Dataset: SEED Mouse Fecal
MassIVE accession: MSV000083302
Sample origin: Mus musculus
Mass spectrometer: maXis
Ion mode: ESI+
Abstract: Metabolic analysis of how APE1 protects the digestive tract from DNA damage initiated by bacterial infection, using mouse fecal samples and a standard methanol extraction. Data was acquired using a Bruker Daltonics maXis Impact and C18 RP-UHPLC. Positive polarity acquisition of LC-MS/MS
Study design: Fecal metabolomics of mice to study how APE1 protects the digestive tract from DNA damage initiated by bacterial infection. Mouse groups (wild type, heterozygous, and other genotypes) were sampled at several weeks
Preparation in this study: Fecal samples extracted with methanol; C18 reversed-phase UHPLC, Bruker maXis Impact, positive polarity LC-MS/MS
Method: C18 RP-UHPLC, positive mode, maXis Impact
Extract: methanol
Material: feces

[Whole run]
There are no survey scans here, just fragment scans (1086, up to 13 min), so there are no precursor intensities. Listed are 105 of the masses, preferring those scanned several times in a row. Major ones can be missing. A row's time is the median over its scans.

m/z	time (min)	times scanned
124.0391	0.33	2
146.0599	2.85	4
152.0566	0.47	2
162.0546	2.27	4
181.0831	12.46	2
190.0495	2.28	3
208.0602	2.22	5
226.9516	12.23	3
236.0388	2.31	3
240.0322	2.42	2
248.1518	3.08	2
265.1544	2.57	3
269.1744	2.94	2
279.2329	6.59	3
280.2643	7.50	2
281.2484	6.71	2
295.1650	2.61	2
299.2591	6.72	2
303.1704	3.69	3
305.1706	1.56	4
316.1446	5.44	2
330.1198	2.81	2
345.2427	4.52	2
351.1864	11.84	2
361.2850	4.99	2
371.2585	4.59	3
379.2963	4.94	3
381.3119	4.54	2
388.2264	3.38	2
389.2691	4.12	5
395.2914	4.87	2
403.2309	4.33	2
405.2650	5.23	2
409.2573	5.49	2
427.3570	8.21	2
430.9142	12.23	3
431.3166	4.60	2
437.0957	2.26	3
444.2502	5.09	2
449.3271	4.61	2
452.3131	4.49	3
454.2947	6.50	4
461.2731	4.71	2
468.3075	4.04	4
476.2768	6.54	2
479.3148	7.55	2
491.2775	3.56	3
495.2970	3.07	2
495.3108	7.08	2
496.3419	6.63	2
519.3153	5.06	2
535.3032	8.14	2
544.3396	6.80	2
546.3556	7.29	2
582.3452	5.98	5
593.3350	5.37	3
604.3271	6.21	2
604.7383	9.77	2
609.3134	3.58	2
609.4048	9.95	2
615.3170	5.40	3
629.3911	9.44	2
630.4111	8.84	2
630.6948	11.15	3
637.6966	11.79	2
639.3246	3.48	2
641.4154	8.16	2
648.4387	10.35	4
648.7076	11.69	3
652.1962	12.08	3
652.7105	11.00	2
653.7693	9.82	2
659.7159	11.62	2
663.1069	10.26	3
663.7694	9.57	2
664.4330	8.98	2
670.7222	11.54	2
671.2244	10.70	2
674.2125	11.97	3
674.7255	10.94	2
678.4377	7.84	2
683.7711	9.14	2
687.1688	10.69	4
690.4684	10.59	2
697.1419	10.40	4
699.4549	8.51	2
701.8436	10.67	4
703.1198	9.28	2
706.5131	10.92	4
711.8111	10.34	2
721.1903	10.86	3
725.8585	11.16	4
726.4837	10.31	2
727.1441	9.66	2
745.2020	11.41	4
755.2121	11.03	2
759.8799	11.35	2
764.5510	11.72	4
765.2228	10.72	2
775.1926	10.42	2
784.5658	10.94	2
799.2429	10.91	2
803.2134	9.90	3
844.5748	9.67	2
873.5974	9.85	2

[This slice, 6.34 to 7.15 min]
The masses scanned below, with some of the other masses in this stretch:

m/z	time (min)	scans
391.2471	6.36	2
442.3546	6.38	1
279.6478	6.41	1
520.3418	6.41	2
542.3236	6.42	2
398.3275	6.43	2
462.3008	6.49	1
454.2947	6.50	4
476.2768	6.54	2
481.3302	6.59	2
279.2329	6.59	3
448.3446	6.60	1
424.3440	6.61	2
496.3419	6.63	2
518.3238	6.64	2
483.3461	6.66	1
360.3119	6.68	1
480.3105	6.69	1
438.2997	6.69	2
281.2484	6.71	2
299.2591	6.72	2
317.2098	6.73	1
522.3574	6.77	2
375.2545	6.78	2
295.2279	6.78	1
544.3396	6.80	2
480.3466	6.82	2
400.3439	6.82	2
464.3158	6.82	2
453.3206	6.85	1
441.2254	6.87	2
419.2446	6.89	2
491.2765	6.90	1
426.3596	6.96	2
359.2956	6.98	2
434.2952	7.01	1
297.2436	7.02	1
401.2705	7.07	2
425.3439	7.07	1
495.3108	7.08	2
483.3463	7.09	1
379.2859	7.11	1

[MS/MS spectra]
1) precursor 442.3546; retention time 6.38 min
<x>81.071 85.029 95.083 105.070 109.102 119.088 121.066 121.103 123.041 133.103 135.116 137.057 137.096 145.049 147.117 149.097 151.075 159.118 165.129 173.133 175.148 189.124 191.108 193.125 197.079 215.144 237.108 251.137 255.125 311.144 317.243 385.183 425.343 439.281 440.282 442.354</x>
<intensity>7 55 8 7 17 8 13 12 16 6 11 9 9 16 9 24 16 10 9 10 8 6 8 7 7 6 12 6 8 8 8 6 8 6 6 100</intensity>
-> Fragments with one fitting formula: 159.118 C12H15+, 149.097 C10H13O+, 147.117 C11H15+, 121.066 C8H9O+, 109.102 C8H13+, 105.070 C8H9+, 85.029 C4H5O2+, 81.071 C6H9+.

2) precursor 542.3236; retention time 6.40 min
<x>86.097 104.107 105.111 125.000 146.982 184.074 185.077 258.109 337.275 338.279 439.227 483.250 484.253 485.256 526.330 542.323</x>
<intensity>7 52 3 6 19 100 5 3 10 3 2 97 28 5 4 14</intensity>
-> Ion formula C26H50NNaO7P+; adduct and structure open. (p = 0.99). Likely class: Glycerophospholipids.
Peak formulas, by exact mass: m/z 86.097 C5H12N+; m/z 104.107 C5H14NO+; m/z 146.982 C2H5NaO4P+; m/z 337.275 C21H37O3+; m/z 483.250 C23H41NaO7P+ (loss of C3H9N); m/z 542.323 precursor

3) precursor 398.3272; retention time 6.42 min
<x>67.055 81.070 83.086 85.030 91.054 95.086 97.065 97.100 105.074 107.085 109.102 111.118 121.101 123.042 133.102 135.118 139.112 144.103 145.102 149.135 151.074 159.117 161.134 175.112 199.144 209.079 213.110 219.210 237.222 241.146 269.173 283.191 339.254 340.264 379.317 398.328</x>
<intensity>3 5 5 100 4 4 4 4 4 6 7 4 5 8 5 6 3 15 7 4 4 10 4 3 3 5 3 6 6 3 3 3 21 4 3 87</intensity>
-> [M+H]+ of CAR 16:1, C23H43NO4 (rule-based lipid annotation).
Peak formulas, by exact mass: m/z 81.070 C6H9+; m/z 83.086 C6H11+; m/z 85.030 C4H5O2+; m/z 91.054 C7H7+; m/z 95.086 C7H11+; m/z 107.085 C8H11+; m/z 109.102 C8H13+; m/z 111.118 C8H15+; m/z 121.101 C9H13+; m/z 133.102 C10H13+; m/z 135.118 C10H15+; m/z 144.103 C7H14NO2+; m/z 145.102 C11H13+; m/z 159.117 C12H15+; m/z 161.134 C12H17+; m/z 219.210 C16H27+; m/z 237.222 C16H29O+; m/z 339.254 C20H35O4+ (loss of C3H9N); m/z 398.328 precursor

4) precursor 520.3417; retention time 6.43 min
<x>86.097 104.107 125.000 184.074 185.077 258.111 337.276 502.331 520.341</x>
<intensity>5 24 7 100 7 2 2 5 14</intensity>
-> lysophosphatidylcholine; LPC 18:2; C26H50NO7P; [M+H]+.
Peak formulas, by exact mass: m/z 86.097 C5H12N+; m/z 104.107 C5H14NO+; m/z 125.000 C2H6O4P+; m/z 184.074 C5H15NO4P+; m/z 502.331 C26H49NO6P+ (loss of H2O); m/z 520.341 precursor

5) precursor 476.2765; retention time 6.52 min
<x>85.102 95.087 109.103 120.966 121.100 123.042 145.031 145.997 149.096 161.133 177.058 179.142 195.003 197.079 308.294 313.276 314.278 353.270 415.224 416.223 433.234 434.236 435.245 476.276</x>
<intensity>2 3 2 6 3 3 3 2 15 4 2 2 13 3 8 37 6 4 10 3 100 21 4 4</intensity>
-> C21H44NO7P, [M+Na]+: LPE 16:0 or an isomer (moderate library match). The spectrum gives chain length, not branching or attachment site. Compound class: lysophosphatidylethanolamine.
Peak formulas, by exact mass: m/z 85.102 C6H13+; m/z 95.087 C7H11+; m/z 145.997 C2H6NNaO3P+; m/z 195.003 C3H9NaO6P+; m/z 313.276 C19H37O3+; m/z 415.224 C19H37NaO6P+ (loss of C2H7NO); m/z 433.234 C19H39NaO7P+ (loss of C2H5N); m/z 476.276 precursor

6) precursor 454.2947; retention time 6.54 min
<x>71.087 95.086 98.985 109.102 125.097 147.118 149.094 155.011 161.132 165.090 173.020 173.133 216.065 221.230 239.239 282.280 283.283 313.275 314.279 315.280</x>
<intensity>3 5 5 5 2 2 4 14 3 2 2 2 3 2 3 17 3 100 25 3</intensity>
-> Elutes with scan 5, and the two masses fit one molecule, C21H44NO7P, as [M+Na]+ there and [M+H]+ here. [M+H]+ of LPE 16:0, C21H44NO7P (rule-based lipid annotation).
Peak formulas, by exact mass: m/z 95.086 C7H11+; m/z 98.985 H4O4P+; m/z 109.102 C8H13+; m/z 155.011 C3H8O5P+; m/z 282.280 C18H36NO+; m/z 313.275 C19H37O3+

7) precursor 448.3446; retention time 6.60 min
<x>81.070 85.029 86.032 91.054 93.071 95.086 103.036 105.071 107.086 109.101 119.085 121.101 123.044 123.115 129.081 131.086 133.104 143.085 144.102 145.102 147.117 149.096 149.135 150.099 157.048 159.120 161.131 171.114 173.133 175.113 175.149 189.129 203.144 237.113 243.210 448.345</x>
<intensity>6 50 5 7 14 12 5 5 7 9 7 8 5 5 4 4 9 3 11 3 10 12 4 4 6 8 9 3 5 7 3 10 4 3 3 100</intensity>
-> [M+H]+ of C27H45NO4. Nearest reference: CAR 20:4; the fit is partial. The chain is known only by its carbons and double bonds. (acylcarnitine).
Peak formulas, by exact mass: m/z 81.070 C6H9+; m/z 85.029 C4H5O2+; m/z 91.054 C7H7+; m/z 93.071 C7H9+; m/z 95.086 C7H11+; m/z 105.071 C8H9+; m/z 107.086 C8H11+; m/z 109.101 C8H13+; m/z 119.085 C9H11+; m/z 121.101 C9H13+; m/z 131.086 C10H11+; m/z 143.085 C11H11+; m/z 144.102 C7H14NO2+; m/z 145.102 C11H13+; m/z 147.117 C11H15+; m/z 149.096 C10H13O+; m/z 157.048 C7H9O4+; m/z 175.113 C12H15O+; m/z 448.345 precursor

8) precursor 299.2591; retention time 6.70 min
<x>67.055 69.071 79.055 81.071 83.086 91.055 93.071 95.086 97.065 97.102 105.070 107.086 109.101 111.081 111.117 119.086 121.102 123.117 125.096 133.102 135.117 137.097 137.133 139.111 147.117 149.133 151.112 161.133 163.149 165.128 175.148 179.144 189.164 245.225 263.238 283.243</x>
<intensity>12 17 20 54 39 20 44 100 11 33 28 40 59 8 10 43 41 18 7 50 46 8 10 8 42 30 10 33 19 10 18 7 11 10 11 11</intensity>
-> Tentatively the lipid FA 18:1;O (C18H34O3, [M+H]+). (p = 0.51).
Peak formulas, by exact mass: m/z 67.055 C5H7+; m/z 69.071 C5H9+; m/z 79.055 C6H7+; m/z 81.071 C6H9+; m/z 83.086 C6H11+; m/z 91.055 C7H7+; m/z 93.071 C7H9+; m/z 95.086 C7H11+; m/z 97.065 C6H9O+; m/z 97.102 C7H13+; m/z 105.070 C8H9+; m/z 107.086 C8H11+; m/z 109.101 C8H13+; m/z 111.081 C7H11O+; m/z 111.117 C8H15+; m/z 119.086 C9H11+; m/z 121.102 C9H13+; m/z 123.117 C9H15+; m/z 125.096 C8H13O+; m/z 133.102 C10H13+; m/z 135.117 C10H15+; m/z 137.097 C9H13O+; m/z 137.133 C10H17+; m/z 139.111 C9H15O+; m/z 147.117 C11H15+; m/z 149.133 C11H17+; m/z 151.112 C10H15O+; m/z 161.133 C12H17+; m/z 163.149 C12H19+; m/z 245.225 C18H29+ (loss of 3 H2O); m/z 263.238 C18H31O+ (loss of 2 H2O)

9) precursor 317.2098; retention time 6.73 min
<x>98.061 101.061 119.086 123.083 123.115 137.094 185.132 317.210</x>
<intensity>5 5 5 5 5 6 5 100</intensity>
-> Tentative composition C18H30NaO3+. A better scan would help confirm this. (p = 0.79).
Peak formulas, by exact mass: m/z 101.061 C5H9O2+; m/z 119.086 C9H11+; m/z 137.094 C7H14NaO+; m/z 317.210 precursor

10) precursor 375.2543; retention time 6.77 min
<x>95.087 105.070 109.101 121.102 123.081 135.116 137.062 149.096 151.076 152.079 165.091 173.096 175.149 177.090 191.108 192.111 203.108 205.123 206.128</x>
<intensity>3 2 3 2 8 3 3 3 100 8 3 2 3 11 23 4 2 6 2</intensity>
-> Tentatively CC(=CCCC1(C)CCc2cc(O)c(C)c(C)c2O1)CCCC(C)C(=O)O (C23H34O4, [M+H]+). (p = 0.59).
Chance of each structure for C23H34O4 [M+H]+: CC(=CCCC1(C)CCc2cc(O)c(C)c(C)c2O1)CCCC(C)C(=O)O: 0.59; not listed: 0.41
Peak formulas, by exact mass: m/z 123.081 C8H11O+; m/z 151.076 C9H11O2+; m/z 177.090 C11H13O2+; m/z 191.108 C12H15O2+; m/z 205.123 C13H17O2+

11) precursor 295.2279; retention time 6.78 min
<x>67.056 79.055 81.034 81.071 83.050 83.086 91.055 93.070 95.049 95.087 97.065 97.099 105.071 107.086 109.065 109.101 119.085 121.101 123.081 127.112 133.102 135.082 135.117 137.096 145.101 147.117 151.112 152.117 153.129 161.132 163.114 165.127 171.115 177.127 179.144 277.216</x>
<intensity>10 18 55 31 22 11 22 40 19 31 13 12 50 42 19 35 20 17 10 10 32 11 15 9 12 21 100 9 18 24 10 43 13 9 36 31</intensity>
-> Tentatively the lipid FA 18:3;O (C18H30O3, [M+H]+). (p = 0.70).
Peak formulas, by exact mass: m/z 79.055 C6H7+; m/z 81.034 C5H5O+; m/z 81.071 C6H9+; m/z 83.050 C5H7O+; m/z 83.086 C6H11+; m/z 91.055 C7H7+; m/z 93.070 C7H9+; m/z 95.049 C6H7O+; m/z 95.087 C7H11+; m/z 97.065 C6H9O+; m/z 105.071 C8H9+; m/z 107.086 C8H11+; m/z 109.065 C7H9O+; m/z 109.101 C8H13+; m/z 119.085 C9H11+; m/z 121.101 C9H13+; m/z 123.081 C8H11O+; m/z 127.112 C8H15O+; m/z 133.102 C10H13+; m/z 135.082 C9H11O+; m/z 135.117 C10H15+; m/z 137.096 C9H13O+; m/z 145.101 C11H13+; m/z 147.117 C11H15+; m/z 151.112 C10H15O+; m/z 153.129 C10H17O+; m/z 161.132 C12H17+; m/z 165.127 C11H17O+; m/z 177.127 C12H17O+; m/z 179.144 C12H19O+; m/z 277.216 C18H29O2+ (loss of H2O)

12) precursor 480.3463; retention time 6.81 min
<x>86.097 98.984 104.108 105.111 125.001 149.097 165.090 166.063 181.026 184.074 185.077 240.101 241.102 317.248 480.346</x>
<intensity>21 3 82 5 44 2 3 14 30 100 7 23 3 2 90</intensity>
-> Ion formula C24H51NO6P+; adduct and structure open. (p = 1.00). Likely class: Glycerophospholipids.
Peak formulas, by exact mass: m/z 86.097 C5H12N+; m/z 104.108 C5H14NO+; m/z 125.001 C2H6O4P+; m/z 166.063 C5H13NO3P+; m/z 181.026 C5H10O5P+; m/z 184.074 C5H15NO4P+; m/z 480.346 precursor

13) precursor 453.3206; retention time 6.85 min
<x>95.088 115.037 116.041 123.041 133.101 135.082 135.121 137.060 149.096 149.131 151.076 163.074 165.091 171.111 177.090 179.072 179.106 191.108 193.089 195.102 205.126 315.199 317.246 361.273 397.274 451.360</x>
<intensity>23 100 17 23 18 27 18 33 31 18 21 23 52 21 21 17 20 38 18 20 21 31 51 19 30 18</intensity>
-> Tentative composition C24H46NaO6+. A better scan would help confirm this. (p = 0.79).
Chance of each structure for C24H46O6 [M+Na]+: Sorbitan stearate, CCCCCCCCCCCCCCCCCC(=O)OCC(O)C1OCC(O)C1O: 0.20; not listed: 0.80
Peak formulas, by exact mass: m/z 115.037 C3H8NaO3+; m/z 123.041 C5H8NaO2+; m/z 133.101 C10H13+; m/z 135.082 C9H11O+; m/z 137.060 C8H9O2+; m/z 149.096 C10H13O+; m/z 151.076 C9H11O2+; m/z 163.074 C8H12NaO2+; m/z 165.091 C10H13O2+; m/z 177.090 C9H14NaO2+; m/z 179.072 C10H11O3+; m/z 191.108 C12H15O2+; m/z 195.102 C11H15O3+

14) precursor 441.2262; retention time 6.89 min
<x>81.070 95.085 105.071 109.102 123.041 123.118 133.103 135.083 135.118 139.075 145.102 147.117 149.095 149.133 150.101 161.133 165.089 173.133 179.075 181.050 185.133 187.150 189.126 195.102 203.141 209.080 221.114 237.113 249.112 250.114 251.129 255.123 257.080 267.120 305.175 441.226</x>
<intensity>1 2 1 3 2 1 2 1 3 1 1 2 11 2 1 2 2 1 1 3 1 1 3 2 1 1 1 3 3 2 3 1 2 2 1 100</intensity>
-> Tentative composition C24H34NaO6+. A better scan would help confirm this. (p = 0.87).
Peak formulas, by exact mass: m/z 81.070 C6H9+; m/z 95.085 C7H11+; m/z 105.071 C8H9+; m/z 109.102 C8H13+; m/z 123.041 C5H8NaO2+; m/z 123.118 C9H15+; m/z 133.103 C10H13+; m/z 135.118 C10H15+; m/z 139.075 C8H11O2+; m/z 145.102 C11H13+; m/z 147.117 C11H15+; m/z 149.133 C11H17+; m/z 161.133 C12H17+; m/z 165.089 C8H14NaO2+; m/z 173.133 C13H17+; m/z 181.050 C9H9O4+; m/z 185.133 C14H17+; m/z 187.150 C14H19+; m/z 195.102 C11H15O3+; m/z 203.141 C12H20NaO+; m/z 221.114 C11H18NaO3+; m/z 237.113 C13H17O4+; m/z 251.129 C14H19O4+; m/z 267.120 C12H20NaO5+; m/z 441.226 precursor

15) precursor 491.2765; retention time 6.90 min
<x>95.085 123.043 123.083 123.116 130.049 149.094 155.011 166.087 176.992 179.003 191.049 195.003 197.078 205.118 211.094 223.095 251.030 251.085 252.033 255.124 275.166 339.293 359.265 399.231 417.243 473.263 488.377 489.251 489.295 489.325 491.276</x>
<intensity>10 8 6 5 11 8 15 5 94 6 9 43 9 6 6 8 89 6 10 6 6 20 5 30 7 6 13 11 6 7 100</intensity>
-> Tentatively the lipid LPG O-16:1 (C22H45O8P, [M+Na]+). (p = 0.66).
Peak formulas, by exact mass: m/z 95.085 C7H11+; m/z 149.094 C8H14NaO+; m/z 176.992 C3H7NaO5P+; m/z 195.003 C3H9NaO6P+; m/z 197.078 C8H14NaO4+; m/z 211.094 C9H16NaO4+; m/z 255.124 C13H19O5+; m/z 339.293 C21H39O3+; m/z 473.263 C22H43NaO7P+ (loss of H2O); m/z 491.276 precursor

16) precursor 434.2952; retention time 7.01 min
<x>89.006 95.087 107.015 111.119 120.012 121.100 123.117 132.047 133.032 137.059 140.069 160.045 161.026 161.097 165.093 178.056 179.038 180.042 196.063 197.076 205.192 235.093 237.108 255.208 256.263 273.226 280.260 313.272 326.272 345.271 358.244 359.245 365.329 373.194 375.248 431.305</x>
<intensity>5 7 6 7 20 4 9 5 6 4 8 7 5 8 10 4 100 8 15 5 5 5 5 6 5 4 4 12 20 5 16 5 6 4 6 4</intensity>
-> [M+H]+ of C22H43NO5S; a weak lead is CCCCCCCCCCCCCCCC(=O)NC(CSCC(O)CO)C(=O)O or something close to it. (p = 0.58). Likely class: Carboxylic acids and derivatives.
Peak formulas, by exact mass: m/z 89.006 C3H5OS+; m/z 95.087 C7H11+; m/z 120.012 C3H6NO2S+; m/z 121.100 C9H13+; m/z 123.117 C9H15+; m/z 132.047 C5H10NOS+; m/z 133.032 C5H9O2S+; m/z 137.059 C8H9O2+; m/z 161.026 C6H9O3S+; m/z 161.097 C11H13O+; m/z 165.093 C7H17O2S+; m/z 179.038 C6H11O4S+; m/z 196.063 C6H14NO4S+; m/z 256.263 C16H34NO+; m/z 273.226 C16H33OS+; m/z 313.272 C19H37O3+; m/z 326.272 C19H36NO3+; m/z 358.244 C19H36NO3S+ (loss of C3H8O2)

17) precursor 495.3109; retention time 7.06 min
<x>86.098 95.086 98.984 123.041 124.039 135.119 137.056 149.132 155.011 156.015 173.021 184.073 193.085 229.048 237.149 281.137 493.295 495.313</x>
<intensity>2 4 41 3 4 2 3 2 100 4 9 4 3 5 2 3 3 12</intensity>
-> Ion C24H48O8P+, likely [M+H]+ of C24H47O8P; structure open. (p = 0.94). Likely class: Glycerophospholipids.
Peak formulas, by exact mass: m/z 95.086 C7H11+; m/z 98.984 H4O4P+; m/z 155.011 C3H8O5P+; m/z 173.021 C3H10O6P+; m/z 229.048 C6H14O7P+; m/z 495.313 precursor

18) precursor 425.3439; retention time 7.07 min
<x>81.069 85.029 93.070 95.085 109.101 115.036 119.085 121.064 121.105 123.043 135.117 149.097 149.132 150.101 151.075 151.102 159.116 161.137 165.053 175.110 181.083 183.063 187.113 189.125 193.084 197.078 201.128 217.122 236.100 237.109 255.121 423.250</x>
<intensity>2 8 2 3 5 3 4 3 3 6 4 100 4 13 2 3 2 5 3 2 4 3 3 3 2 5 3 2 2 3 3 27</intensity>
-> Tentative composition C29H45O2+. A better scan would help confirm this. (p = 0.86).
Peak formulas, by exact mass: m/z 85.029 C4H5O2+; m/z 109.101 C8H13+; m/z 123.043 C7H7O2+; m/z 135.117 C10H15+; m/z 149.097 C10H13O+; m/z 149.132 C11H17+

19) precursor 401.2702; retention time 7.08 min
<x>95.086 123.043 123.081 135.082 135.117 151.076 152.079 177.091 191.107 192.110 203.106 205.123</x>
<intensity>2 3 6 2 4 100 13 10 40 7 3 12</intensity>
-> Tentatively 11'-carboxy-gamma-tocotrienol, CC(=CCCC1(C)CCc2cc(O)c(C)c(C)c2O1)CCC=C(C)CCC(=O)O (C25H36O4, [M+H]+). (p = 0.57).
Chance of each structure for C25H36O4 [M+H]+: 11'-carboxy-gamma-tocotrienol, CC(=CCCC1(C)CCc2cc(O)c(C)c(C)c2O1)CCC=C(C)CCC(=O)O: 0.57; not listed: 0.43
Peak formulas, by exact mass: m/z 123.081 C8H11O+; m/z 135.117 C10H15+; m/z 151.076 C9H11O2+; m/z 177.091 C11H13O2+; m/z 191.107 C12H15O2+; m/z 205.123 C13H17O2+

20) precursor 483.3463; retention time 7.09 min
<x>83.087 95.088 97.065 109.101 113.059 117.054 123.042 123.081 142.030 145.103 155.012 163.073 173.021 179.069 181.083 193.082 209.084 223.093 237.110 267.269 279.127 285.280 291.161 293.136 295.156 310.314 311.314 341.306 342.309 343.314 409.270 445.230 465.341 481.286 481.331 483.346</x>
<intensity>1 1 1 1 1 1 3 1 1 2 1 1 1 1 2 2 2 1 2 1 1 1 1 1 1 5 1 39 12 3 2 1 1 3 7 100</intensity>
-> Tentative composition C29H48NaO4+. This spectrum alone may not be enough to confirm it. (p = 0.59).
Chance of each structure for C29H48O4 [M+Na]+: 1-O-decyl 2-O-undecyl benzene-1,2-dicarboxylate, CCCCCCCCCCCOC(=O)c1ccccc1C(=O)OCCCCCCCCCC: 0.15; 1-O-decyl 2-O-(9-methyldecyl) benzene-1,2-dicarboxylate, CCCCCCCCCCOC(=O)c1ccccc1C(=O)OCCCCCCCCC(C)C: 0.05; CC(C)CCCCCCCCOC(=O)c1ccccc1C(=O)OCCCCCCCC(C)C: 0.04; 2-O-(8-methylnonyl) 1-O-undecyl benzene-1,2-dicarboxylate, CCCCCCCCCCCOC(=O)c1ccccc1C(=O)OCCCCCCCC(C)C: 0.03; not listed: 0.73
Peak formulas, by exact mass: m/z 123.042 C5H8NaO2+; m/z 145.103 C11H13+; m/z 193.082 C9H14NaO3+; m/z 237.110 C11H18NaO4+; m/z 341.306 C21H41O3+; m/z 409.270 C25H38NaO3+ (loss of C4H10O); m/z 483.346 precursor

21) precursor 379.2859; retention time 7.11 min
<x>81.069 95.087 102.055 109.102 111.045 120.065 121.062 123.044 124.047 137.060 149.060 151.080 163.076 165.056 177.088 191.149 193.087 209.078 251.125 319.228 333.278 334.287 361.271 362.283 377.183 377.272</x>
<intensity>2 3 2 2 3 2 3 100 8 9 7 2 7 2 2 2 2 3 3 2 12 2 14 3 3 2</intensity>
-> Ion C23H39O4+, likely [M+H]+ of C23H38O4; structure open. (p = 0.77).
Chance of each structure for C23H38O4 [M+H]+: 17-(3,5-dihydroxyphenyl)heptadecanoic acid, O=C(O)CCCCCCCCCCCCCCCCc1cc(O)cc(O)c1 (in silico): 0.13; CC(CCCCCCCCCCCCCCc1cc(O)cc(O)c1)C(=O)O (in silico): 0.03; not listed: 0.84
Peak formulas, by exact mass: m/z 123.044 C7H7O2+; m/z 137.060 C8H9O2+; m/z 149.060 C9H9O2+; m/z 163.076 C10H11O2+; m/z 333.278 C22H37O2+ (loss of CH2O2); m/z 361.271 C23H37O3+ (loss of H2O)

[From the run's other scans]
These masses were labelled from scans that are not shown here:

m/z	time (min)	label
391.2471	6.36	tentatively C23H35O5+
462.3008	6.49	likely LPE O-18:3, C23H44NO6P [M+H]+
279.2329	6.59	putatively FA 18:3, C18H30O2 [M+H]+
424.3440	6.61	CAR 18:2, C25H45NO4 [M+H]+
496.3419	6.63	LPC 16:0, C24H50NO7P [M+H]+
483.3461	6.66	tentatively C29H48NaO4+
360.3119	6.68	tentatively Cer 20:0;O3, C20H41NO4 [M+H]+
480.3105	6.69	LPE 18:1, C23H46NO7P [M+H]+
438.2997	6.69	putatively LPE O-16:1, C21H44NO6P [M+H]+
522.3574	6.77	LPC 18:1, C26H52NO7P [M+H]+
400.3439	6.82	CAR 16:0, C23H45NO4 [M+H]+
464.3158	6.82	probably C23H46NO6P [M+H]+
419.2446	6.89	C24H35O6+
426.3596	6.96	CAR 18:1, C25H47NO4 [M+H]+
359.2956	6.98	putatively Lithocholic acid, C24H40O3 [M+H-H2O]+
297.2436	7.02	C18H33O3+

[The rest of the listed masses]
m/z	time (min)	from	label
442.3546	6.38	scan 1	unassigned
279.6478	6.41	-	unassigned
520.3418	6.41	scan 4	LPC 18:2, C26H50NO7P [M+H]+
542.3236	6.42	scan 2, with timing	probably [M+Na]+ of the molecule that gives 520.3418 (LPC 18:2)
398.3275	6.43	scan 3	CAR 16:1, C23H43NO4 [M+H]+
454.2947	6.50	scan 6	LPE 16:0, C21H44NO7P [M+H]+
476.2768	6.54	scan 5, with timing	probably [M+Na]+ of the molecule that gives 454.2947 (LPE 16:0)
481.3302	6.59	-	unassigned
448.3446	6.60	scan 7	tentatively CAR 20:4 or an isomer, C27H45NO4 [M+H]+
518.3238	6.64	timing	probably [M+Na]+ of the molecule that gives 496.3419 (LPC 16:0)
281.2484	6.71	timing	probably [M+H-H2O]+ of the molecule that gives 299.2591 (tentatively FA 18:1;O)
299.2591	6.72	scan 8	tentatively FA 18:1;O, C18H34O3 [M+H]+
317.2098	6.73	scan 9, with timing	probably [M+Na]+ of the molecule that gives 295.2279 (tentatively FA 18:3;O)
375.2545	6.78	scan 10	tentatively CC(=CCCC1(C)CCc2cc(O)c(C)c(C)c2O1)CCCC(C)C(=O)O, C23H34O4 [M+H]+
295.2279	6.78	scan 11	tentatively FA 18:3;O, C18H30O3 [M+H]+
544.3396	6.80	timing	probably [M+Na]+ of the molecule that gives 522.3574 (LPC 18:1)
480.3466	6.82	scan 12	C24H51NO6P+
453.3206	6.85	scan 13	tentatively C24H46NaO6+
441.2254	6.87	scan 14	tentatively C24H34NaO6+
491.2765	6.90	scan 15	tentatively LPG O-16:1, C22H45O8P [M+Na]+
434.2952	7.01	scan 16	tentatively CCCCCCCCCCCCCCCC(=O)NC(CSCC(O)CO)C(=O)O or an isomer, C22H43NO5S [M+H]+
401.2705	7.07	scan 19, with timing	tentatively 11'-carboxy-gamma-tocotrienol, C25H36O4 [M+H]+, though it may just be [M+Na]+ of the molecule that gives 379.2859 (C23H38O4)
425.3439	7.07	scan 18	tentatively C29H45O2+
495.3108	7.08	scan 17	probably C24H47O8P [M+H]+
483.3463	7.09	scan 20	tentatively C29H48NaO4+
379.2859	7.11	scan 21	probably C23H38O4 [M+H]+

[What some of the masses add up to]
- At 6.41 min, 2 masses probably come from one molecule, LPC 18:2 (C26H50NO7P): 520.3418 [M+H]+ and 542.3236 [M+Na]+.
- At 6.50 min, 2 masses probably come from one molecule, LPE 16:0 (C21H44NO7P): 454.2947 [M+H]+ and 476.2768 [M+Na]+.
- At 6.63 min, 2 masses probably come from one molecule, LPC 16:0 (C24H50NO7P): 496.3419 [M+H]+ and 518.3238 [M+Na]+.
- At 6.72 min, 2 masses probably come from one molecule, tentatively FA 18:1;O (C18H34O3): 299.2591 [M+H]+ and 281.2484 [M+H-H2O]+.
- At 6.77 min, 2 masses probably come from one molecule, LPC 18:1 (C26H52NO7P): 522.3574 [M+H]+ and 544.3396 [M+Na]+.
- At 6.78 min, 2 masses probably come from one molecule, tentatively FA 18:3;O (C18H30O3): 295.2279 [M+H]+ and 317.2098 [M+Na]+.